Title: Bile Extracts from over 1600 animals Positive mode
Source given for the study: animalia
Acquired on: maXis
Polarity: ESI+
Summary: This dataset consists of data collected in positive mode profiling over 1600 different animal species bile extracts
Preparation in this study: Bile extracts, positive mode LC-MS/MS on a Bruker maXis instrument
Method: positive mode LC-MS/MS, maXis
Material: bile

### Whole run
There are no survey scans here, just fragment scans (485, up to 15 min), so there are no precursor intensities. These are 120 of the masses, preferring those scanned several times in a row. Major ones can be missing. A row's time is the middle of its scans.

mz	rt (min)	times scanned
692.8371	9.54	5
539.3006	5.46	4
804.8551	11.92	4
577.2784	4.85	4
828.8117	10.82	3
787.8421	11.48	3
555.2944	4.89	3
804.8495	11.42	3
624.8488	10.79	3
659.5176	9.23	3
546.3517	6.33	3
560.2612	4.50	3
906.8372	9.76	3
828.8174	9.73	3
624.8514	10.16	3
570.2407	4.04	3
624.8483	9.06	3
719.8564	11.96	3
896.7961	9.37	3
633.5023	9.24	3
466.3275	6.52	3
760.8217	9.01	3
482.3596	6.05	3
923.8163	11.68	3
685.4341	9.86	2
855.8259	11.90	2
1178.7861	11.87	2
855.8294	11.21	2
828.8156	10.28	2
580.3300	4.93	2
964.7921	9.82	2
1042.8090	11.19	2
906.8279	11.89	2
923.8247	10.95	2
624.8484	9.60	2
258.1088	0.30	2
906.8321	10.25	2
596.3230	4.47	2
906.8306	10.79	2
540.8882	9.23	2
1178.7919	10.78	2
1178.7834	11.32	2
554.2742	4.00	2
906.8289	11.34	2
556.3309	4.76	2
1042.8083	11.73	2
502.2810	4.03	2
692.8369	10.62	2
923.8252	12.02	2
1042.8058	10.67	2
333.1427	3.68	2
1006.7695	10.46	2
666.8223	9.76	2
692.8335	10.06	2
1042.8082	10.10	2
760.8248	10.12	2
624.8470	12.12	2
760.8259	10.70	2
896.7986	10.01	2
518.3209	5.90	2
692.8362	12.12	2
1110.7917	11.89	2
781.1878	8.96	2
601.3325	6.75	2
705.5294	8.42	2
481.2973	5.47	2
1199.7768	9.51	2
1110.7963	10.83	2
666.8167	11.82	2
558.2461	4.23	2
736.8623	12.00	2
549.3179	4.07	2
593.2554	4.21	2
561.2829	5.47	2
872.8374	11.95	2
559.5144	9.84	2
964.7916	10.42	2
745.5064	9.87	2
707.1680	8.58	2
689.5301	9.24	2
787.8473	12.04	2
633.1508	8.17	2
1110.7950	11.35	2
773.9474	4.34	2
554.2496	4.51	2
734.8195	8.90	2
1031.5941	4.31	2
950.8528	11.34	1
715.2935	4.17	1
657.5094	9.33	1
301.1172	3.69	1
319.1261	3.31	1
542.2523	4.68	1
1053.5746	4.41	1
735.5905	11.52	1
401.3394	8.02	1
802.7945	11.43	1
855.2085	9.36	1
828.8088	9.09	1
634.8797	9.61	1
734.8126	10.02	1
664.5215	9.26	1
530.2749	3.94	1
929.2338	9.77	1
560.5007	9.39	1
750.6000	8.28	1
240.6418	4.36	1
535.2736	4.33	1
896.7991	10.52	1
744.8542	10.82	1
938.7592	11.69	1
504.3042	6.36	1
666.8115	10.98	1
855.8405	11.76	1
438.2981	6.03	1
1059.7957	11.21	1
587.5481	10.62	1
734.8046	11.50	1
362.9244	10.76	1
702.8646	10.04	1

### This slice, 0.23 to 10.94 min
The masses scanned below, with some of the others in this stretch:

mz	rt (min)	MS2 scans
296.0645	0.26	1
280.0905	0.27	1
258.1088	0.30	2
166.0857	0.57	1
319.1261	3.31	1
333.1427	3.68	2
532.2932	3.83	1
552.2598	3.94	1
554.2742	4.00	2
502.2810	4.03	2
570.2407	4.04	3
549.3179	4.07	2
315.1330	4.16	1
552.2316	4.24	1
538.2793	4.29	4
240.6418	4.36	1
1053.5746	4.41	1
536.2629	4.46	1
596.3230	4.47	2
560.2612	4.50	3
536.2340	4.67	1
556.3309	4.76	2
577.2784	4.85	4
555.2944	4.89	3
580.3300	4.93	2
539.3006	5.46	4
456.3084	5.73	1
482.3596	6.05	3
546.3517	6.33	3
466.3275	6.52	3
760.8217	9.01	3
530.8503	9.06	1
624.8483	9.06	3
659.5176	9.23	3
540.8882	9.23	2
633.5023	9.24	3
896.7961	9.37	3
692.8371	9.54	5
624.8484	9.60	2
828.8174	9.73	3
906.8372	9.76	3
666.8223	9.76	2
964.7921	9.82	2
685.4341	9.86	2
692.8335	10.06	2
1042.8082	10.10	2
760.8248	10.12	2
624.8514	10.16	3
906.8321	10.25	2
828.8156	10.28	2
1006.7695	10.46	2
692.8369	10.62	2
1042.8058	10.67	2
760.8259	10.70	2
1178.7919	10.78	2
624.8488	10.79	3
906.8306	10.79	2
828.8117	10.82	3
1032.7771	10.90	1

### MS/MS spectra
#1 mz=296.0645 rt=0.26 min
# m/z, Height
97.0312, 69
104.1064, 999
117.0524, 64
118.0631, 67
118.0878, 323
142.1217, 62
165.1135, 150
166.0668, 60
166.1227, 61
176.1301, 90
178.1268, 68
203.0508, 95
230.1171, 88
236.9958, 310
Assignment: Likely Glycero-3-phosphocholine, C[N+](C)(C)CCOP(=O)([O-])OCC(O)CO (C8H20NO6P, [M+K]+). A better scan would help confirm this. Estimated probability 0.81.
Peaks: m/z 104.1064 C5H14NO+ choline | m/z 142.1217 C8H16NO+
Ranked candidates for C8H20NO6P [M+K]+: 81% Glycero-3-phosphocholine, C[N+](C)(C)CCOP(=O)([O-])OCC(O)CO | 19% none of these

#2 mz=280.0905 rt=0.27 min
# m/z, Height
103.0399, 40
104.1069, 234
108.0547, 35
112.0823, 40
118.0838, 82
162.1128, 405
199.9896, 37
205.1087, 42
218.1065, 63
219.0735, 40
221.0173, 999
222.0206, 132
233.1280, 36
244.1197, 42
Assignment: Elutes with scan 1, and the two masses fit one molecule, C8H20NO6P, as [M+K]+ there and [M+Na]+ here. Tentatively Glycero-3-phosphocholine, C[N+](C)(C)CCOP(=O)([O-])OCC(O)CO (C8H20NO6P, [M+Na]+). Estimated probability 0.58. Class: Glycerophospholipids.
Peaks: m/z 104.1069 C5H14NO+ | m/z 162.1128 C7H16NO3+ | m/z 221.0173 C5H11NaO6P+
Ranked candidates for C8H20NO6P [M+Na]+: 58% Glycero-3-phosphocholine, C[N+](C)(C)CCOP(=O)([O-])OCC(O)CO | 16% beta-glycerylphosphocholine, C[N+](C)(C)CCOP(=O)([O-])OC(CO)CO | 26% none of these

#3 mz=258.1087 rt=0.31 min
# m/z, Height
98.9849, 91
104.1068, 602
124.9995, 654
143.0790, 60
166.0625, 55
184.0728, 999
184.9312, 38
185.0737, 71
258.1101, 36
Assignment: Comes out with scan 1, and the two masses fit one molecule, C8H20NO6P, as [M+K]+ there and [M+H]+ here. Tentative: Glycero-3-phosphocholine (C8H20NO6P, [M+H]+), C[N+](C)(C)CCOP(=O)([O-])OCC(O)CO, or a close isomer.
Peaks: m/z 98.9849 H4O4P+ | m/z 104.1068 C5H14NO+ | m/z 124.9995 C2H6O4P+ | m/z 166.0625 C5H13NO3P+ | m/z 184.0728 C5H15NO4P+ | m/z 258.1101 precursor

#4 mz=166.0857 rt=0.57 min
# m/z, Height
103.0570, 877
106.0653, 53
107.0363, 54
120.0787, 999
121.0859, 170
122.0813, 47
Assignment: Ion formula probably C9H12NO2+. A better scan would help confirm this. Much of the strong signal is not assigned to this ion.

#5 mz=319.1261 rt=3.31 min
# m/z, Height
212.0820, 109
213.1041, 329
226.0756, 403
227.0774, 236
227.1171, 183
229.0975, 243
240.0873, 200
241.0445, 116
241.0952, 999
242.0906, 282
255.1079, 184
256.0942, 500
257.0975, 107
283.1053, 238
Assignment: Ion formula probably C16H19N2O5+. This ion alone may not settle the call. Estimated probability 0.74.
Peaks: m/z 212.0820 C14H12O2+• | m/z 227.0774 C10H13NO5+• | m/z 227.1171 C14H15N2O+ | m/z 229.0975 C13H13N2O2+ | m/z 240.0873 C11H14NO5+ | m/z 241.0952 C14H13N2O2+ | m/z 242.0906 C10H14N2O5+•

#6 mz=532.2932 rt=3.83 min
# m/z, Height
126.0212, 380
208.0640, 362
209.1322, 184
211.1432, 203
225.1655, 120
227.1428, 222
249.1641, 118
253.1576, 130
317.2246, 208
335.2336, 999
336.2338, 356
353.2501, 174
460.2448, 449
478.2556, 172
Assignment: Ion C26H46NO8S+, likely [M+H]+ of C26H45NO8S; structure open. Estimated probability 0.94. Class: Steroids and steroid derivatives.
Peaks: m/z 126.0212 C2H8NO3S+ | m/z 208.0640 C7H14NO4S+ | m/z 209.1322 C16H17+ | m/z 225.1655 C14H25S+ | m/z 227.1428 C16H19O+ | m/z 249.1641 C19H21+ | m/z 253.1576 C18H21O+ | m/z 317.2246 C24H29+ | m/z 353.2501 C21H37O2S+

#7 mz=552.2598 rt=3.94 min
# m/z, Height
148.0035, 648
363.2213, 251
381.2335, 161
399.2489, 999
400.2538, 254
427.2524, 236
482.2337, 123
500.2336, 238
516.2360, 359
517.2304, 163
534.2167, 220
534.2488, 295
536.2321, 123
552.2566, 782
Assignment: Ion formula probably C26H43NNaO8S+. Estimated probability 0.54. Class: Steroids and steroid derivatives.
Peaks: m/z 363.2213 C18H35O5S+ | m/z 399.2489 C23H36NaO4+ | m/z 427.2524 C23H39O5S+ | m/z 500.2336 C24H38NO8S+ | m/z 534.2488 C26H41NNaO7S+ | m/z 552.2566 precursor

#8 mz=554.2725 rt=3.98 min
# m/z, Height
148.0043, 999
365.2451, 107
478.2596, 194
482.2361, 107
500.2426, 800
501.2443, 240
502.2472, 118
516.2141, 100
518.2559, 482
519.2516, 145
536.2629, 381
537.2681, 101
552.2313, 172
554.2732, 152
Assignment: [M+Na]+ of C26H45NO8S; a weak lead is CC(CC(O)C(=O)NCCS(=O)(=O)O)C1CCC2C3C(O)CC4CC(O)CCC4(C)C3CC(O)C12C or something close to it. Estimated probability 0.51.
Peaks: m/z 148.0043 C2H7NNaO3S+ | m/z 536.2629 C26H43NNaO7S+ | m/z 554.2732 precursor
Ranked candidates for C26H45NO8S [M+Na]+: 39% CC(CC(O)C(=O)NCCS(=O)(=O)O)C1CCC2C3C(O)CC4CC(O)CCC4(C)C3CC(O)C12C | 5% CC(CC(O)C(=O)NCCS(=O)(=O)O)C1CC(O)C2C3C(O)CC4CC(O)CCC4(C)C3CCC12C | 56% none of these

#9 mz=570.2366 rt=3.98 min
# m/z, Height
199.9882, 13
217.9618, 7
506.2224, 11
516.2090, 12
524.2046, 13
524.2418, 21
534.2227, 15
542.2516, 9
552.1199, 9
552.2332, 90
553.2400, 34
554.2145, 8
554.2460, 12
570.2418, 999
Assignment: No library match. Formula: undetermined. Losses from the precursor: 3 H2O to 516.2090, CH2O2 + H2O to 506.2224.

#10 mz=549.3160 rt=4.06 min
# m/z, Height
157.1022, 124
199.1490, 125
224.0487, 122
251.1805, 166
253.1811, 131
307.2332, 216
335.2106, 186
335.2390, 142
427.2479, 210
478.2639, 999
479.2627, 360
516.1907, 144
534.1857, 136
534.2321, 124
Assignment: Elutes with scan 8, and together they fit one molecule, C26H45NO8S, as [M+Na]+ there and [M+NH4]+ here. That would make the ion C26H49N2O8S+.
Peaks: m/z 199.1490 C15H19+ | m/z 251.1805 C19H23+ | m/z 253.1811 C18H23N+• | m/z 335.2390 C21H35OS+ | m/z 478.2639 C26H40NO5S+
Ranked candidates for C26H45NO8S [M+NH4]+: 10% CC(CCC(=O)NCCS(=O)(=O)O)C1CCC2C3C(O)CC4C(O)C(O)CCC4(C)C3CC(O)C12C | 5% CC(CCC(=O)NCCS(=O)(=O)O)C1CCC2(O)C3C(O)CC4CC(O)CC(O)C4(C)C3CCC12C | 4% CC(CC(O)C(=O)NCCS(=O)(=O)O)C1CC(O)C2C3C(O)CC4CC(O)CCC4(C)C3CCC12C | 81% none of these

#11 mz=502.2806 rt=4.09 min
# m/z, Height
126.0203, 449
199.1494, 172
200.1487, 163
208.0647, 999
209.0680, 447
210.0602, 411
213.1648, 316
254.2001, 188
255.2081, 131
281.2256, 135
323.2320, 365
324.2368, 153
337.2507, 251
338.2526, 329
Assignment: Ion C25H44NO7S+, likely [M+H]+ of C25H43NO7S; structure open. Estimated probability 0.95. Class: Steroids and steroid derivatives.
Peaks: m/z 208.0647 C7H14NO4S+ | m/z 210.0602 C6H12NO7+ | m/z 213.1648 C16H21+ | m/z 337.2507 C24H33O+
Ranked candidates for C25H43NO7S [M+H]+: 7% CC(CCC(=O)NCCS(=O)(=O)O)C1C(O)CC2C1CCC1C2C(O)CC2CC(O)CCC21C (in silico) | 4% CC(CCC(=O)NCCS(=O)(=O)O)C1C(O)CC2C3C(O)CC4CC(O)CCC4C3CCC21C (in silico) | 4% CC(CC(=O)NCCS(=O)(=O)O)C1C(O)CC2C3C(O)CC4CC(O)CCC4(C)C3CCC21C (in silico) | 85% none of these

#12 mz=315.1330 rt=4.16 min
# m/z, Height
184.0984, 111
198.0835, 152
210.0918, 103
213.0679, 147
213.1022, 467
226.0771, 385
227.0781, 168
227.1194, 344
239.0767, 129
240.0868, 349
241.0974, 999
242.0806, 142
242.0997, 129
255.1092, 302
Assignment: Composition C17H19N2O4+; not identified further. A better scan would help confirm this.

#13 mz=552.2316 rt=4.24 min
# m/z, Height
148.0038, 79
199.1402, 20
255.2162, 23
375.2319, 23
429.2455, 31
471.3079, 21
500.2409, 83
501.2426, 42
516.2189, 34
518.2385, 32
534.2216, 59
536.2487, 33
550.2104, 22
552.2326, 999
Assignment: Ion formula probably C27H35N3NaO8+. A better scan would help confirm this.

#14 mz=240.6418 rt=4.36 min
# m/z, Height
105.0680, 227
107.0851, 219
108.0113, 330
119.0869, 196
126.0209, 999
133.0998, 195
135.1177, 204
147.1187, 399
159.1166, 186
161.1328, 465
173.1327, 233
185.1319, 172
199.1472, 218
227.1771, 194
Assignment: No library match. Formula: undetermined.

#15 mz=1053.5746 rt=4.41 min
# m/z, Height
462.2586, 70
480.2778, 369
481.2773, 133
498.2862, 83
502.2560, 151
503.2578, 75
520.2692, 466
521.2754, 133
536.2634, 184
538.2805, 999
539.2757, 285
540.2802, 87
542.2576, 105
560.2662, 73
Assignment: Composition C52H90N2NaO14S2+; not identified further. Much of the strong signal is not assigned to this ion.

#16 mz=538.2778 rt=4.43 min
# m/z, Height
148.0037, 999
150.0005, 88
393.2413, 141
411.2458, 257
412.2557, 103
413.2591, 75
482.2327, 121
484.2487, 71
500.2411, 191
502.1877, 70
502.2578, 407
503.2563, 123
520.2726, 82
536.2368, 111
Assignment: Ion C26H45NNaO7S+, likely [M+Na]+ of C26H45NO7S; structure open. Estimated probability 0.91. Class: Steroids and steroid derivatives.
Peaks: m/z 411.2458 C22H37NO4S+• | m/z 520.2726 C26H43NNaO6S+
Ranked candidates for C26H45NO7S [M+Na]+: 16% taurohyocholic acid, CC(CCC(=O)NCCS(=O)(=O)O)C1CCC2C3C(O)C(O)C4CC(O)CCC4(C)C3CCC12C | 12% Taurocholic acid, CC(CCC(=O)NCCS(=O)(=O)O)C1CCC2C3C(O)CC4CC(O)CCC4(C)C3CC(O)C12C | 4% CC(CCC(=O)NCCS(=O)(=O)O)C1CCC2C3CC(O)C4CC(O)CCC4(C)C3CC(O)C12C | 3% CC(CCC(=O)NCCS(=O)(=O)O)C1CCC2C3C(O)CC4CC(O)CCC4(C)C3C(O)CC12C | 65% none of these

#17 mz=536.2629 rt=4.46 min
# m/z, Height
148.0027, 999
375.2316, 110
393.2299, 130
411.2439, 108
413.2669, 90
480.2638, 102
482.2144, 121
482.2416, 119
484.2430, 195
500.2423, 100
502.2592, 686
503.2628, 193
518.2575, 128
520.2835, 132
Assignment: [M+Na]+ of C26H43NO7S; a weak lead is CC(CCC(=O)NCCS(=O)(=O)O)C1CCC2C3C(O)CC4CC(O)CCC4(C)C3CC(=O)C12C or something close to it. Estimated probability 0.52.
Peaks: m/z 375.2316 C21H36NaO2S+ | m/z 393.2299 C19H37O6S+ | m/z 411.2439 C22H37NO4S+• | m/z 482.2144 C22H37NNaO7S+
Ranked candidates for C26H43NO7S [M+Na]+: 20% CC(CCC(=O)NCCS(=O)(=O)O)C1CCC2C3C(O)CC4CC(O)CCC4(C)C3CC(=O)C12C | 80% none of these

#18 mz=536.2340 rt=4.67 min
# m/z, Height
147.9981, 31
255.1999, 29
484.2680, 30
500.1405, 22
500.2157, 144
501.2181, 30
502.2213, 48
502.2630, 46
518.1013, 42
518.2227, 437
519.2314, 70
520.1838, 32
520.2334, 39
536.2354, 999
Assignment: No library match. Tentative formulas, best first: C30H32F2N3O4+, score 0.25; C27H33F3N3O5+, score 0.16. Losses from the precursor: H2O to 518.2227, 2 H2O to 500.2157.

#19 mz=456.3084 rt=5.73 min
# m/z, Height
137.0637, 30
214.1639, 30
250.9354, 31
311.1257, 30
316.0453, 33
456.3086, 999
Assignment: Ion formula probably C26H43NNaO4+. This ion alone may not settle the call.

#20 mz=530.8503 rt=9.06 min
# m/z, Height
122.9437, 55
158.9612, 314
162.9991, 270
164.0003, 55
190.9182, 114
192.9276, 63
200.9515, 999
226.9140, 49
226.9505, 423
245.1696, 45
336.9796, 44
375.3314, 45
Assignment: Reads as inorganic or metal-containing ion. Estimated probability 0.80.

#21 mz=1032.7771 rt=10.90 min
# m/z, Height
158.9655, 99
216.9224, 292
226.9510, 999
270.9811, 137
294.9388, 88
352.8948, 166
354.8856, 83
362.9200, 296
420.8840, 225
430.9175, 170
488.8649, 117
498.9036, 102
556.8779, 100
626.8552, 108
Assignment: Likely salt cluster ion: C14O14ClF21Na9+. Estimated probability 0.74.

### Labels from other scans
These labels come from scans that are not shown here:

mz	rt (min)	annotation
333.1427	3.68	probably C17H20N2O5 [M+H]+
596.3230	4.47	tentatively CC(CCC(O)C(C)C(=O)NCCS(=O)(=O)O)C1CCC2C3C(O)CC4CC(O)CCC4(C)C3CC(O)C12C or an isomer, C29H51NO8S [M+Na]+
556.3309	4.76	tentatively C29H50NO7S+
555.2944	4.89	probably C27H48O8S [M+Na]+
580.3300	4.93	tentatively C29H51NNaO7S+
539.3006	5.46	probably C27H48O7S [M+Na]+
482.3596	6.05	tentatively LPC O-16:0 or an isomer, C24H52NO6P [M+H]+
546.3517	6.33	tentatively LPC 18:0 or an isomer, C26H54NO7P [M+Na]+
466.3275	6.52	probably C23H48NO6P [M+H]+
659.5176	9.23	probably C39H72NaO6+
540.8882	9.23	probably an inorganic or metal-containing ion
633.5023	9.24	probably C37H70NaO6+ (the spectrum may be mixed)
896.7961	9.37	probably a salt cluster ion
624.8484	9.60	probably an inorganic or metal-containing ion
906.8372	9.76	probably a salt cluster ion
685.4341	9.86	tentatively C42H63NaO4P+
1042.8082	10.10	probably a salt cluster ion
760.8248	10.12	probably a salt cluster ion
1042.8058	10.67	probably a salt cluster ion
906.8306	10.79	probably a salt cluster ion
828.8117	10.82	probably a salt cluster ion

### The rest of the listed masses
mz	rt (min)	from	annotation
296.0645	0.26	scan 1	likely Glycero-3-phosphocholine, C8H20NO6P [M+K]+
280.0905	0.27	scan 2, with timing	probably [M+Na]+ of the molecule that gives 296.0645 (likely Glycero-3-phosphocholine)
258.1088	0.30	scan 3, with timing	probably [M+H]+ of the molecule that gives 296.0645 (likely Glycero-3-phosphocholine)
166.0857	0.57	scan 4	tentatively C9H12NO2+ (the spectrum may be mixed)
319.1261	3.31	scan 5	tentatively C16H19N2O5+
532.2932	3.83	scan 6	probably C26H45NO8S [M+H]+
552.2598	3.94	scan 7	tentatively C26H43NNaO8S+
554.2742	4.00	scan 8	tentatively CC(CC(O)C(=O)NCCS(=O)(=O)O)C1CCC2C3C(O)CC4CC(O)CCC4(C)C3CC(O)C12C or an isomer, C26H45NO8S [M+Na]+
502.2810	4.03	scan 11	probably C25H43NO7S [M+H]+
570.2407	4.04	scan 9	not assigned
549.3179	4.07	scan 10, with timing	probably [M+NH4]+ of the molecule that gives 554.2742 (C26H45NO8S)
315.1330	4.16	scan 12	probably C17H19N2O4+
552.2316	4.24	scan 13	tentatively C27H35N3NaO8+
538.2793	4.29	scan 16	probably C26H45NO7S [M+Na]+
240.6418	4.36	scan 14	not assigned
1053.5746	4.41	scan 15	probably C52H90N2NaO14S2+ (the spectrum may be mixed)
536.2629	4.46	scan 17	tentatively CC(CCC(=O)NCCS(=O)(=O)O)C1CCC2C3C(O)CC4CC(O)CCC4(C)C3CC(=O)C12C or an isomer, C26H43NO7S [M+Na]+
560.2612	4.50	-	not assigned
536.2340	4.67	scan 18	not assigned
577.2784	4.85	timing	probably [M+2Na-H]+ of the molecule that gives 555.2944 (C27H48O8S)
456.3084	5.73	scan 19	tentatively C26H43NNaO4+
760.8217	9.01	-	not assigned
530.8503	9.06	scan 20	probably an inorganic or metal-containing ion
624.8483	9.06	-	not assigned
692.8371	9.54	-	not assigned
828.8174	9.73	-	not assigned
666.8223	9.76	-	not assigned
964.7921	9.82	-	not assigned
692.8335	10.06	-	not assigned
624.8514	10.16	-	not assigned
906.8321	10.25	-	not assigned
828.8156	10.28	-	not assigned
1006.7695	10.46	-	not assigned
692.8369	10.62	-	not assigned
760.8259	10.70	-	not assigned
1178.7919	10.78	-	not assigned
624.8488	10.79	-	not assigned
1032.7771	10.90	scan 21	probably a salt cluster ion

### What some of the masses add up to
- At 0.26 min, 3 masses probably come from one molecule, likely Glycero-3-phosphocholine (C8H20NO6P): 296.0645 [M+K]+, 258.1088 [M+H]+ and 280.0905 [M+Na]+.
- At 4.00 min, 2 masses probably come from one molecule, tentatively CC(CC(O)C(=O)NCCS(=O)(=O)O)C1CCC2C3C(O)CC4CC(O)CCC4(C)C3CC(O)C12C or an isomer (C26H45NO8S): 554.2742 [M+Na]+ and 549.3179 [M+NH4]+.
- At 4.89 min, 2 masses probably come from one molecule, C27H48O8S: 555.2944 [M+Na]+ and 577.2784 [M+2Na-H]+.